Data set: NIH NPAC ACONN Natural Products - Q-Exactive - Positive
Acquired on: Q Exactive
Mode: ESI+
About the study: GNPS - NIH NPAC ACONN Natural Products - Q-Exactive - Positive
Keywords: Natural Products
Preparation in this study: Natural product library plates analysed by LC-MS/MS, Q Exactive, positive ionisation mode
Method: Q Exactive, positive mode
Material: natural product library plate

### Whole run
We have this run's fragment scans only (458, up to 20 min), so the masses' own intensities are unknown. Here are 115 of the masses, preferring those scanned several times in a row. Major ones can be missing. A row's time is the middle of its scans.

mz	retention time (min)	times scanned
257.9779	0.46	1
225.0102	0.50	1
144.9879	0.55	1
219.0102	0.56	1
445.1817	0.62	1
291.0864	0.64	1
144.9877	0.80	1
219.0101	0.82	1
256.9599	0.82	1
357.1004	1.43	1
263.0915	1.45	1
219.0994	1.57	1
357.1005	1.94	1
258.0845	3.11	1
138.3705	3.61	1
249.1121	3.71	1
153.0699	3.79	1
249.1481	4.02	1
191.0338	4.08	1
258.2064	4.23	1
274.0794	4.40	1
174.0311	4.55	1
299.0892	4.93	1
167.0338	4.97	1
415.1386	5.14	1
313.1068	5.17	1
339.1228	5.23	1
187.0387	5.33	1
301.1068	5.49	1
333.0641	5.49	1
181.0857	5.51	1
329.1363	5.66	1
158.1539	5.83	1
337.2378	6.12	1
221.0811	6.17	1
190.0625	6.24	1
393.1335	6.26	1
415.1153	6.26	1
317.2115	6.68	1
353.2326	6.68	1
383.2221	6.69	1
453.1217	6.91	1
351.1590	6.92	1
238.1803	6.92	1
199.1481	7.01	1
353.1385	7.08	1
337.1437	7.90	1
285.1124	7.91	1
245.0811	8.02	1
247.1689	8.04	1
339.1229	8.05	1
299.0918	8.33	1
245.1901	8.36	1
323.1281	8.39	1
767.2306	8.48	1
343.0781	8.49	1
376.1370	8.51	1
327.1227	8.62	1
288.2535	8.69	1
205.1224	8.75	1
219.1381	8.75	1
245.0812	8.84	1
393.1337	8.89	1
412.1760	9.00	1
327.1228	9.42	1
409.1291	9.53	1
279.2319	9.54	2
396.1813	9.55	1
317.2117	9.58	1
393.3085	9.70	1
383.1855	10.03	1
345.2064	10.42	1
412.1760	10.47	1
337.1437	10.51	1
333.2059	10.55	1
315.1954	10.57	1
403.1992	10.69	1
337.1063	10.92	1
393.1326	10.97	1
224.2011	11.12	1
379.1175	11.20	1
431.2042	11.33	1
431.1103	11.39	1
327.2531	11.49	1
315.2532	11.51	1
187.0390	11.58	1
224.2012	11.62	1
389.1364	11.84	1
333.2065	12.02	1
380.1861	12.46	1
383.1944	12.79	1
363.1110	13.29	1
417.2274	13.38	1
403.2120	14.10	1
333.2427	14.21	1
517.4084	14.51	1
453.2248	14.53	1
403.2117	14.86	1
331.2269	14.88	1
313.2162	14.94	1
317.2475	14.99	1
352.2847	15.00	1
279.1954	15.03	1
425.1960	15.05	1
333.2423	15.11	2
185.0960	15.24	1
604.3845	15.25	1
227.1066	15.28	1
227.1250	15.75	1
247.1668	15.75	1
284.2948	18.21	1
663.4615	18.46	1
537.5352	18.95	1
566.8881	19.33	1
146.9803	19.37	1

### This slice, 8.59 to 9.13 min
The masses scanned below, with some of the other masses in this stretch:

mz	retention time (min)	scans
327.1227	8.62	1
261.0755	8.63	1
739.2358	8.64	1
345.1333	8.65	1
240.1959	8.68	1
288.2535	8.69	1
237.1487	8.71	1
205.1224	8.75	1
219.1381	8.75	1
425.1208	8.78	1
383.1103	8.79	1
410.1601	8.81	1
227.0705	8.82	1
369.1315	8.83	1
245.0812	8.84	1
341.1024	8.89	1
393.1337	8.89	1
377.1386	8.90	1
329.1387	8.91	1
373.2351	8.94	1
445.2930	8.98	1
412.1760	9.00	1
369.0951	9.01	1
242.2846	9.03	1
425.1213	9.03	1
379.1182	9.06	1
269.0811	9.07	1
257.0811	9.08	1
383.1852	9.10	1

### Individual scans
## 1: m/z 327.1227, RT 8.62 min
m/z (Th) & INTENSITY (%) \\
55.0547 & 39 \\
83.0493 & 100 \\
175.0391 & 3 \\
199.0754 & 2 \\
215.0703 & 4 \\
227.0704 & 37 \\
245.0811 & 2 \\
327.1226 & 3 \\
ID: Composition C19H19O5+; not identified further. Likely class: Coumarins and derivatives.
Candidates for C19H20O6 [M+H-H2O]+, with the chance of each:
- Lasepitin, CC=C(C)C(=O)OC1c2c(ccc3ccc(=O)oc23)OC(C)(C)C1O (10%)
- Isolaserpitin, CC=C(C)C(=O)OC1C(O)c2c(ccc3ccc(=O)oc23)OC1(C)C (4%)
- CC(C)=CC(=O)OC1C(O)c2c(ccc3ccc(=O)oc23)OC1(C)C (3%)
- other (83%)
Peak formulas, by exact mass:
- 55.0547: C4H7+
- 83.0493: C5H7O+
- 227.0704: C14H11O3+
- 327.1226: C19H19O5+ precursor

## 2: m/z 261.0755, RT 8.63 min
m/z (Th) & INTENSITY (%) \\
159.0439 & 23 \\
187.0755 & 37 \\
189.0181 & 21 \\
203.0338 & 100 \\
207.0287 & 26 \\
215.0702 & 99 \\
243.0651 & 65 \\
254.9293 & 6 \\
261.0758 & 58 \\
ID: Composition C14H13O5+; not identified further. Likely class: Coumarins and derivatives.
Peak formulas, by exact mass:
- 159.0439: C10H7O2+
- 187.0755: C12H11O2+ loss of C2H2O3
- 203.0338: C11H7O4+ loss of C3H6O
- 207.0287: C10H7O5+ loss of C4H6
- 215.0702: C13H11O3+ loss of CH2O2
- 243.0651: C14H11O4+ loss of H2O
- 261.0758: C14H13O5+ precursor

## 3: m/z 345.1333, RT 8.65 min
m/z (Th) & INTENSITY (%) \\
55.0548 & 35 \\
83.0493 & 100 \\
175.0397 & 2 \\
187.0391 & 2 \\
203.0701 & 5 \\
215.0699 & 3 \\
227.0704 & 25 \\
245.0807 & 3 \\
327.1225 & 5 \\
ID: Neutral formula C19H20O6 ([M+H]+); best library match Lasepitin, SMILES CC=C(C)C(=O)OC1c2c(ccc3ccc(=O)oc23)OC(C)(C)C1O. The isomer Isolaserpitin (CC=C(C)C(=O)OC1C(O)c2c(ccc3ccc(=O)oc23)OC1(C)C) fits about as well. Compound class: Phenylpropanoids and polyketides / Coumarins and derivatives.
Peak formulas, by exact mass:
- 55.0548: C4H7+
- 83.0493: C5H7O+
- 175.0397: C10H7O3+
- 187.0391: C11H7O3+
- 203.0701: C12H11O3+
- 215.0699: C13H11O3+
- 227.0704: C14H11O3+
- 245.0807: C14H13O4+

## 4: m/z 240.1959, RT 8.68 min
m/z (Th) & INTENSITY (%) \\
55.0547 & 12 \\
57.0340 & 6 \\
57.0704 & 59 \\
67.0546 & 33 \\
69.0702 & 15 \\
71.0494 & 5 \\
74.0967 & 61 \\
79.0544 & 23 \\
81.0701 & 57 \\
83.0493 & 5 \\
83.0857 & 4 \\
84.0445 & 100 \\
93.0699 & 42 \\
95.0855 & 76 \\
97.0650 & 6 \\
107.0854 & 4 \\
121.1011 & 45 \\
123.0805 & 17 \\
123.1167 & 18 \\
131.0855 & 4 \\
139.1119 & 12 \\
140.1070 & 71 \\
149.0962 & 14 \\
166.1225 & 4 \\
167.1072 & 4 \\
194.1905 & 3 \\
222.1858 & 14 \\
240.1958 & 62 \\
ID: Composition C14H26NO2+; not identified further.
Peak formulas, by exact mass:
- 55.0547: C4H7+
- 57.0340: C3H5O+
- 57.0704: C4H9+
- 67.0546: C5H7+
- 69.0702: C5H9+
- 71.0494: C4H7O+
- 74.0967: C4H12N+
- 79.0544: C6H7+
- 81.0701: C6H9+
- 83.0493: C5H7O+
- 83.0857: C6H11+
- 84.0445: C4H6NO+
- 93.0699: C7H9+
- 95.0855: C7H11+
- 97.0650: C6H9O+
- 107.0854: C8H11+
- 121.1011: C9H13+
- 123.0805: C8H11O+
- 123.1167: C9H15+
- 139.1119: C9H15O+
- 140.1070: C8H14NO+
- 167.1072: C10H15O2+ loss of C4H11N
- 222.1858: C14H24NO+ loss of H2O
- 240.1958: C14H26NO2+ precursor

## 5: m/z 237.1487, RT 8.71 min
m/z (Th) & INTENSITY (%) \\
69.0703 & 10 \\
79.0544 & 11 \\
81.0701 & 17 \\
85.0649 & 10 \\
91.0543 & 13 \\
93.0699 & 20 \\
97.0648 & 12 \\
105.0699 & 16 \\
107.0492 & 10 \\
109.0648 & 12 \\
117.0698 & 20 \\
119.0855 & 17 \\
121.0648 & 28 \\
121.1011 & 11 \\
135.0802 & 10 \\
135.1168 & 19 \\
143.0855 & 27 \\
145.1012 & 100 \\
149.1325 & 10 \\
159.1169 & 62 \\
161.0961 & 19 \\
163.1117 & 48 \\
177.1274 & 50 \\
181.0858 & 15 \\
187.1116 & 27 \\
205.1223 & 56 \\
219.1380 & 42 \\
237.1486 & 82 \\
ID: Ion C14H21O3+, likely [M+H]+ of C14H20O3; structure open.
Peak formulas, by exact mass:
- 69.0703: C5H9+
- 79.0544: C6H7+
- 81.0701: C6H9+
- 85.0649: C5H9O+
- 91.0543: C7H7+
- 93.0699: C7H9+
- 97.0648: C6H9O+
- 105.0699: C8H9+
- 107.0492: C7H7O+
- 109.0648: C7H9O+
- 117.0698: C9H9+
- 119.0855: C9H11+
- 121.0648: C8H9O+
- 121.1011: C9H13+
- 135.0802: C9H11O+
- 135.1168: C10H15+
- 143.0855: C11H11+
- 145.1012: C11H13+ loss of C3H8O3
- 149.1325: C11H17+ loss of C3H4O3
- 159.1169: C12H15+ loss of C2H6O3
- 161.0961: C11H13O+ loss of C3H8O2
- 163.1117: C11H15O+ loss of C3H6O2
- 177.1274: C12H17O+ loss of C2H4O2
- 181.0858: C10H13O3+ loss of C4H8
- 187.1116: C13H15O+
- 205.1223: C13H17O2+ loss of CH4O
- 219.1380: C14H19O2+ loss of H2O
- 237.1486: C14H21O3+ precursor

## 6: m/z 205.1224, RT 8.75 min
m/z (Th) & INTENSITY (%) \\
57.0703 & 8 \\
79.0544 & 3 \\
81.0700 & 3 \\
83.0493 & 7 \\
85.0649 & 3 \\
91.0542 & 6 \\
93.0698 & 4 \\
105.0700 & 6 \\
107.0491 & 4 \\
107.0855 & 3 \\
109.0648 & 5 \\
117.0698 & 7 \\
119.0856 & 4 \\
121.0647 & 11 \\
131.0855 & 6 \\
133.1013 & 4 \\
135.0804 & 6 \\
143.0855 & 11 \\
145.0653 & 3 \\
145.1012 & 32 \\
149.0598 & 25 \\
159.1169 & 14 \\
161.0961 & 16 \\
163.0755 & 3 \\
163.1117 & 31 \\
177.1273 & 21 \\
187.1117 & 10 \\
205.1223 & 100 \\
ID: Composition C13H17O2+; not identified further.
Peak formulas, by exact mass:
- 57.0703: C4H9+
- 79.0544: C6H7+
- 81.0700: C6H9+
- 83.0493: C5H7O+
- 85.0649: C5H9O+
- 91.0542: C7H7+
- 93.0698: C7H9+
- 105.0700: C8H9+
- 107.0491: C7H7O+ loss of C6H10O
- 107.0855: C8H11+ loss of C5H6O2
- 109.0648: C7H9O+ loss of C6H8O
- 117.0698: C9H9+ loss of C4H8O2
- 119.0856: C9H11+ loss of C4H6O2
- 121.0647: C8H9O+ loss of C5H8O
- 131.0855: C10H11+ loss of C3H6O2
- 133.1013: C10H13+ loss of C3H4O2
- 135.0804: C9H11O+ loss of C4H6O
- 143.0855: C11H11+ loss of C2H6O2
- 145.0653: C10H9O+ loss of C3H8O
- 145.1012: C11H13+ loss of C2H4O2
- 149.0598: C9H9O2+ loss of C4H8
- 159.1169: C12H15+ loss of CH2O2
- 161.0961: C11H13O+ loss of C2H4O
- 163.0755: C10H11O2+ loss of C3H6
- 163.1117: C11H15O+ loss of C2H2O
- 177.1273: C12H17O+ loss of CO
- 187.1117: C13H15O+ loss of H2O
- 205.1223: C13H17O2+ precursor

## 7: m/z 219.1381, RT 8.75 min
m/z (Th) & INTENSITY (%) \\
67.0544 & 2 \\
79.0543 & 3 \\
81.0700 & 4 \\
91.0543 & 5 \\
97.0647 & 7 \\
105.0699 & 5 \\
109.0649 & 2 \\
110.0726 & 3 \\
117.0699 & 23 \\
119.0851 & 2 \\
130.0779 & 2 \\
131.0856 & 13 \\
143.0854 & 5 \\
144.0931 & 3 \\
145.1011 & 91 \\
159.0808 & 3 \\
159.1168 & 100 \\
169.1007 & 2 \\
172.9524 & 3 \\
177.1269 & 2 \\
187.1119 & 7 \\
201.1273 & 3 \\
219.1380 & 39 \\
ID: Comes out with scan 5, and the two masses fit one molecule, C14H20O3, as [M+H]+ there and [M+H-H2O]+ here. The ion is then C14H19O2+.
Peak formulas, by exact mass:
- 67.0544: C5H7+
- 79.0543: C6H7+
- 81.0700: C6H9+
- 91.0543: C7H7+
- 105.0699: C8H9+
- 117.0699: C9H9+
- 119.0851: C9H11+
- 131.0856: C10H11+ loss of C4H8O2
- 143.0854: C11H11+ loss of C3H8O2
- 145.1011: C11H13+ loss of C3H6O2
- 159.1168: C12H15+ loss of C2H4O2
- 169.1007: C13H13+
- 177.1269: C12H17O+ loss of C2H2O
- 187.1119: C13H15O+ loss of CH4O
- 201.1273: C14H17O+ loss of H2O
- 219.1380: C14H19O2+ precursor

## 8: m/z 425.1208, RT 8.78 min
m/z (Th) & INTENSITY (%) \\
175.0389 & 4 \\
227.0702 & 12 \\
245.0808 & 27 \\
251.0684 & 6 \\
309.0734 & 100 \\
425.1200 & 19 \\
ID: Ion C21H22NaO8+, likely [M+Na]+ of C21H22O8; structure open. Likely class: Coumarins and derivatives.
Candidates for C21H22O8 [M+Na]+, with the chance of each:
- CC(=O)OC1C(OC(=O)C2(C)OC2C)c2c(ccc3ccc(=O)oc23)OC1(C)C (45%)
- 3'-Epoxyangeloyloxy-4'-acetoxy-3',4'-dihydroseselin, CC(=O)OC1c2c(ccc3ccc(=O)oc23)OC(C)(C)C1OC(=O)C1(C)OC1C (4%)
- other (51%)
Peak formulas, by exact mass:
- 227.0702: C14H11O3+
- 245.0808: C14H13O4+
- 251.0684: C14H12NaO3+
- 309.0734: C16H14NaO5+
- 425.1200: C21H22NaO8+ precursor

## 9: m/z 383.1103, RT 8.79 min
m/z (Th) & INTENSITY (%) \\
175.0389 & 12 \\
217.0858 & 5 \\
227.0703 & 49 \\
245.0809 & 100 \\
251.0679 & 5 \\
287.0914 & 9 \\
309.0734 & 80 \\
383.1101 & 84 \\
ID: Tentatively Anti-inflammatory agent 57, CCC(=O)OC1c2c(ccc3ccc(=O)oc23)OC(C)(C)C1OC(C)=O (C19H20O7, [M+Na]+). Likely class: Coumarins and derivatives.
Candidates for C19H20O7 [M+Na]+, with the chance of each:
- Anti-inflammatory agent 57, CCC(=O)OC1c2c(ccc3ccc(=O)oc23)OC(C)(C)C1OC(C)=O (62%)
- other (38%)
Peak formulas, by exact mass:
- 175.0389: C10H7O3+
- 217.0858: C13H13O3+
- 227.0703: C14H11O3+
- 245.0809: C14H13O4+
- 251.0679: C14H12NaO3+
- 287.0914: C16H15O5+ loss of C3H5NaO2
- 309.0734: C16H14NaO5+ loss of C3H6O2
- 383.1101: C19H20NaO7+ precursor

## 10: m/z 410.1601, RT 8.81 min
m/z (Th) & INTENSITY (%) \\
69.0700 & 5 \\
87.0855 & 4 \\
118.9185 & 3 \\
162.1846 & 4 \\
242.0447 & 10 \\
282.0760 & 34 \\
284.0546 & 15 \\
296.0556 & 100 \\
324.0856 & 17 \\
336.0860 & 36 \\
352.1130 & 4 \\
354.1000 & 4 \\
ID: Best formula C23H23NO6 as [M+H]+; not identified further.
Peak formulas, by exact mass:
- 69.0700: C5H9+
- 242.0447: C13H8NO4+
- 282.0760: C16H12NO4+
- 284.0546: C15H10NO5+
- 296.0556: C16H10NO5+
- 324.0856: C18H14NO5+ loss of C5H10O
- 336.0860: C19H14NO5+ loss of C4H10O

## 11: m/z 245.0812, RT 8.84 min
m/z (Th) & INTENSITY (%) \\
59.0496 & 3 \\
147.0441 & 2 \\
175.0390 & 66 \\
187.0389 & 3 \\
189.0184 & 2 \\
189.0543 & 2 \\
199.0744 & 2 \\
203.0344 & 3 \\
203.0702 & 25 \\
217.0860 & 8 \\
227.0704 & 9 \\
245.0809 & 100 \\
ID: Composition C14H13O4+; not identified further. Likely class: Coumarins and derivatives.
Peak formulas, by exact mass:
- 59.0496: C3H7O+
- 175.0390: C10H7O3+ loss of C4H6O
- 187.0389: C11H7O3+ loss of C3H6O
- 203.0344: C11H7O4+ loss of C3H6
- 203.0702: C12H11O3+ loss of C2H2O
- 217.0860: C13H13O3+ loss of CO
- 227.0704: C14H11O3+ loss of H2O
- 245.0809: C14H13O4+ precursor

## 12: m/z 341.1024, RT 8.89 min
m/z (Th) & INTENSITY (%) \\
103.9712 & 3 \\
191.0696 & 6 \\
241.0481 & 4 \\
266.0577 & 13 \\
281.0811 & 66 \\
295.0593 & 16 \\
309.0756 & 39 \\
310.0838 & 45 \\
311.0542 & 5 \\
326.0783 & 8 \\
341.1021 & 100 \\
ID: Composition C19H17O6+; not identified further.
Peak formulas, by exact mass:
- 191.0696: C11H11O3+
- 266.0577: C16H10O4+•
- 281.0811: C17H13O4+ loss of C2H4O2
- 295.0593: C17H11O5+ loss of C2H6O
- 309.0756: C18H13O5+ loss of CH4O
- 310.0838: C18H14O5+•
- 311.0542: C17H11O6+ loss of C2H6
- 326.0783: C18H14O6+•
- 341.1021: C19H17O6+ precursor

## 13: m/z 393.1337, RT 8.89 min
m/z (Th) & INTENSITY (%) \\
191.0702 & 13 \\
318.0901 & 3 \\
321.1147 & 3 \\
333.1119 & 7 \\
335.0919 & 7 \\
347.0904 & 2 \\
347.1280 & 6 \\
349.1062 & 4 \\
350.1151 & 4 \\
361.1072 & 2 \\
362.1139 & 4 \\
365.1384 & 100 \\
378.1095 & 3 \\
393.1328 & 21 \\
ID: Composition C23H21O6+; not identified further. Likely class: Isoflavonoids.
Peak formulas, by exact mass:
- 191.0702: C11H11O3+
- 333.1119: C21H17O4+ loss of C2H4O2
- 335.0919: C20H15O5+ loss of C3H6O
- 347.1280: C22H19O4+ loss of CH2O2
- 365.1384: C22H21O5+ loss of CO
- 393.1328: C23H21O6+ precursor

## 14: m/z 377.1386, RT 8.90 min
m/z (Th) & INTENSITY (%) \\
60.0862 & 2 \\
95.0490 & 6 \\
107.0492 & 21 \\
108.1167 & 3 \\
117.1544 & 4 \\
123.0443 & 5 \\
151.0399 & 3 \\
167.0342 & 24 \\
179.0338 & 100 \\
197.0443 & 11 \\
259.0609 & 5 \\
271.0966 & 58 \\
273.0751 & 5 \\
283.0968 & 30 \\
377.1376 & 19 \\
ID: Ion C23H21O5+, likely [M+H]+ of C23H20O5; structure open. Likely class: Diarylheptanoids.
Peak formulas, by exact mass:
- 95.0490: C6H7O+
- 107.0492: C7H7O+
- 123.0443: C7H7O2+
- 167.0342: C8H7O4+
- 179.0338: C9H7O4+
- 197.0443: C9H9O5+
- 259.0609: C14H11O5+
- 271.0966: C16H15O4+
- 273.0751: C15H13O5+
- 283.0968: C17H15O4+ loss of C6H6O
- 377.1376: C23H21O5+ precursor

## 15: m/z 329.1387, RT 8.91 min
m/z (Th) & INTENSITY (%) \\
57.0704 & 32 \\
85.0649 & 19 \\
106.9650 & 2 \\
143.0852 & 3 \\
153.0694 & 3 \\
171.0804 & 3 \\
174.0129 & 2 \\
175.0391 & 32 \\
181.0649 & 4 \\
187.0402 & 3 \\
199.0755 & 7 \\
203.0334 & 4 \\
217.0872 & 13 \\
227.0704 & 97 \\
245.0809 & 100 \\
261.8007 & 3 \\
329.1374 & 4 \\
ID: Composition C19H21O5+; not identified further. Likely class: Coumarins and derivatives.
Peak formulas, by exact mass:
- 57.0704: C4H9+
- 85.0649: C5H9O+
- 175.0391: C10H7O3+
- 181.0649: C13H9O+
- 199.0755: C13H11O2+
- 227.0704: C14H11O3+
- 245.0809: C14H13O4+ loss of C5H8O
- 329.1374: C19H21O5+ precursor

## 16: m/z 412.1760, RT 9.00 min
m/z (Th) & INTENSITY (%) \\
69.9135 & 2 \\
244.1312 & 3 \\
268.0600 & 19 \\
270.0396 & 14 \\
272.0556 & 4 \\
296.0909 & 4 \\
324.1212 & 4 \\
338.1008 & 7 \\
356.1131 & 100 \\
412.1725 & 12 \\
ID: Tentative composition C23H26NO6+.
Peak formulas, by exact mass:
- 268.0600: C15H10NO4+
- 270.0396: C14H8NO5+
- 296.0909: C17H14NO4+
- 356.1131: C19H18NO6+ loss of C4H8
- 412.1725: C23H26NO6+ precursor

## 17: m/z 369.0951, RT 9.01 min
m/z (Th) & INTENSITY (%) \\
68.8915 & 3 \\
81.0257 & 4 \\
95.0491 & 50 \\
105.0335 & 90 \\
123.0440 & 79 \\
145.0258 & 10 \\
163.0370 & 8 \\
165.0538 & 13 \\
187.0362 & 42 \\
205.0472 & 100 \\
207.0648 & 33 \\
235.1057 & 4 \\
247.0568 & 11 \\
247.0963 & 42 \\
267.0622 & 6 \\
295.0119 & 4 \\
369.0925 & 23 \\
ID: Ion C18H18NaO7+, likely [M+Na]+ of C18H18O7; structure open.
Candidates for C18H18O7 [M+Na]+, with the chance of each:
- CC(=O)OC(OC(=O)c1ccccc1)C1=CC=CC(O)C1OC(C)=O (29%)
- CC(=O)OC1C=CC2OC2(COC(=O)c2ccccc2)C1OC(C)=O (15%)
- other (56%)
Peak formulas, by exact mass:
- 95.0491: C6H7O+
- 105.0335: C7H5O+
- 123.0440: C7H7O2+
- 145.0258: C7H6NaO2+
- 163.0370: C7H8NaO3+
- 165.0538: C9H9O3+
- 187.0362: C9H8NaO3+
- 205.0472: C9H10NaO4+
- 207.0648: C11H11O4+
- 247.0568: C11H12NaO5+
- 247.0963: C14H15O4+
- 267.0622: C14H12NaO4+
- 369.0925: C18H18NaO7+ precursor

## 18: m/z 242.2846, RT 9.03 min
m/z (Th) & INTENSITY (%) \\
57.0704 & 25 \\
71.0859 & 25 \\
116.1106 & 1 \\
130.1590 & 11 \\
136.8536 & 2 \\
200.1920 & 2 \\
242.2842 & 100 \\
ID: Composition C16H36N+; not identified further. Likely class: Organonitrogen compounds.
Peak formulas, by exact mass:
- 57.0704: C4H9+
- 71.0859: C5H11+
- 130.1590: C8H20N+
- 242.2842: C16H36N+ precursor

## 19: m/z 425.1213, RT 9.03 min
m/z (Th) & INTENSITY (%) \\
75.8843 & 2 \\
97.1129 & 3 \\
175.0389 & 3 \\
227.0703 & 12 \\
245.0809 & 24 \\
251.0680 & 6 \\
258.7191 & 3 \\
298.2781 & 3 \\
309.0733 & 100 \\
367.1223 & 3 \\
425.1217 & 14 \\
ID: Ion C21H22NaO8+, likely [M+Na]+ of C21H22O8; structure open. Likely class: Coumarins and derivatives.
Candidates for C21H22O8 [M+Na]+, with the chance of each:
- CC(=O)OC1C(OC(=O)C2(C)OC2C)c2c(ccc3ccc(=O)oc23)OC1(C)C (45%)
- 3'-Epoxyangeloyloxy-4'-acetoxy-3',4'-dihydroseselin, CC(=O)OC1c2c(ccc3ccc(=O)oc23)OC(C)(C)C1OC(=O)C1(C)OC1C (4%)
- other (51%)
Peak formulas, by exact mass:
- 227.0703: C14H11O3+
- 245.0809: C14H13O4+
- 251.0680: C14H12NaO3+
- 309.0733: C16H14NaO5+
- 425.1217: C21H22NaO8+ precursor

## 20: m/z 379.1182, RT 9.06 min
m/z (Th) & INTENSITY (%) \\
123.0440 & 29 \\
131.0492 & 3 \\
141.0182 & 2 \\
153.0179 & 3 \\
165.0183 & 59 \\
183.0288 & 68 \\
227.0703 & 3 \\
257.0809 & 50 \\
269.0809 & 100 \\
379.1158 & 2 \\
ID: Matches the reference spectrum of 6-[(2,3-dihydroxyphenyl)methyl]-5,7-dihydroxy-2-phenyl-2,3-dihydrochromen-4-one. Formula C22H18O6, ion [M+H]+, structure O=C1CC(c2ccccc2)Oc2cc(O)c(Cc3cccc(O)c3O)c(O)c21. Belongs to Phenylpropanoids and polyketides / Diarylheptanoids.
Peak formulas, by exact mass:
- 123.0440: C7H7O2+
- 131.0492: C9H7O+
- 141.0182: C6H5O4+
- 153.0179: C7H5O4+
- 165.0183: C8H5O4+
- 183.0288: C8H7O5+
- 227.0703: C14H11O3+
- 257.0809: C15H13O4+
- 269.0809: C16H13O4+
- 379.1158: C22H19O6+ precursor

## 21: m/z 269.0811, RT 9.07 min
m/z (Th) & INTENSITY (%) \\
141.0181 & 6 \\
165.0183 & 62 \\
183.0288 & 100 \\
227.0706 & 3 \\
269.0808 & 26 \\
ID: Tentative composition C16H13O4+. Some main peaks are unassigned, so the spectrum may be mixed.

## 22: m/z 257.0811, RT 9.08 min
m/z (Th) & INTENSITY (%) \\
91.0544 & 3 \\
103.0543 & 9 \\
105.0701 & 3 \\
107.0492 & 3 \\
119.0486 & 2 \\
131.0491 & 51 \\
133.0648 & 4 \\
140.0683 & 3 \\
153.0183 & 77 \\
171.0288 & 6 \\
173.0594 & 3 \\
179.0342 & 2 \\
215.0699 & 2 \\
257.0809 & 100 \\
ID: Level 2: Pinocembrin | C15H12O4 | [M+H]+ | c1c(O)cc2c(c1O)C(=O)CC(c1ccccc1)O2. Compound class: Phenylpropanoids and polyketides > Flavonoids.
Peak formulas, by exact mass:
- 103.0543: C8H7+
- 107.0492: C7H7O+
- 131.0491: C9H7O+
- 153.0183: C7H5O4+
- 173.0594: C11H9O2+ loss of C4H4O2
- 179.0342: C9H7O4+ loss of C6H6
- 215.0699: C13H11O3+ loss of C2H2O
- 257.0809: C15H13O4+ precursor

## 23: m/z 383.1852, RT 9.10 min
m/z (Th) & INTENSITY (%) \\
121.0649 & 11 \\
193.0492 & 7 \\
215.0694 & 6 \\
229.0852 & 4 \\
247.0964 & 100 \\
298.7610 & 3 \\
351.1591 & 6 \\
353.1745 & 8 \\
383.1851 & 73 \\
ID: Composition C23H27O5+; not identified further.
Peak formulas, by exact mass:
- 121.0649: C8H9O+
- 193.0492: C10H9O4+
- 215.0694: C13H11O3+
- 247.0964: C14H15O4+
- 351.1591: C22H23O4+ loss of CH4O
- 353.1745: C22H25O4+ loss of CH2O
- 383.1851: C23H27O5+ precursor

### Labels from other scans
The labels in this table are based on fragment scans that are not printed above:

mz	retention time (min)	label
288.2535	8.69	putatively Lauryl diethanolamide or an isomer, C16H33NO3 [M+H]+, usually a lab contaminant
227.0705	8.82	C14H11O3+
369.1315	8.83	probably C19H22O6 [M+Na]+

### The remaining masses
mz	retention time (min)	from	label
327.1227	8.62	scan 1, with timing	probably [M+H-H2O]+ of the molecule that gives 345.1333 (putatively Lasepitin or an isomer)
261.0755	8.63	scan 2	C14H13O5+
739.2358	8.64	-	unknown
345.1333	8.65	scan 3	putatively Lasepitin or an isomer, C19H20O6 [M+H]+
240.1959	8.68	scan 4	C14H26NO2+
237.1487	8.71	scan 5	probably C14H20O3 [M+H]+
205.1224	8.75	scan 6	C13H17O2+
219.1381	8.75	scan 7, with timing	probably [M+H-H2O]+ of the molecule that gives 237.1487 (C14H20O3)
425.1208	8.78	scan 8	probably C21H22O8 [M+Na]+
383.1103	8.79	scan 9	tentatively Anti-inflammatory agent 57, C19H20O7 [M+Na]+
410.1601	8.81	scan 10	probably C23H23NO6 [M+H]+
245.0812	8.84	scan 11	C14H13O4+
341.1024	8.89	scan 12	C19H17O6+
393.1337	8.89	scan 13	C23H21O6+
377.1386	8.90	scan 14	probably C23H20O5 [M+H]+
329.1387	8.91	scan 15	C19H21O5+
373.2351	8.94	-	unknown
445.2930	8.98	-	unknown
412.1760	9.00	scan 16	tentatively C23H26NO6+
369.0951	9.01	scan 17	probably C18H18O7 [M+Na]+
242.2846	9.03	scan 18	C16H36N+
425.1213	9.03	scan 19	probably C21H22O8 [M+Na]+
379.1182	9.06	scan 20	putatively 6-[(2,3-dihydroxyphenyl)methyl]-5,7-dihydroxy-2-phenyl-2,3-dihydrochromen-4-one, C22H18O6 [M+H]+
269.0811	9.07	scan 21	tentatively C16H13O4+ (the spectrum may be mixed)
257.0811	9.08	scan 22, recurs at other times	putatively Pinocembrin, C15H12O4 [M+H]+ (perhaps background, or a peak's tail)
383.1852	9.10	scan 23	C23H27O5+

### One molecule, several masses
- At 8.65 min, 2 masses probably come from one molecule, putatively Lasepitin or an isomer (C19H20O6): 345.1333 [M+H]+ and 327.1227 [M+H-H2O]+.
- At 8.71 min, 2 masses probably come from one molecule, C14H20O3: 237.1487 [M+H]+ and 219.1381 [M+H-H2O]+.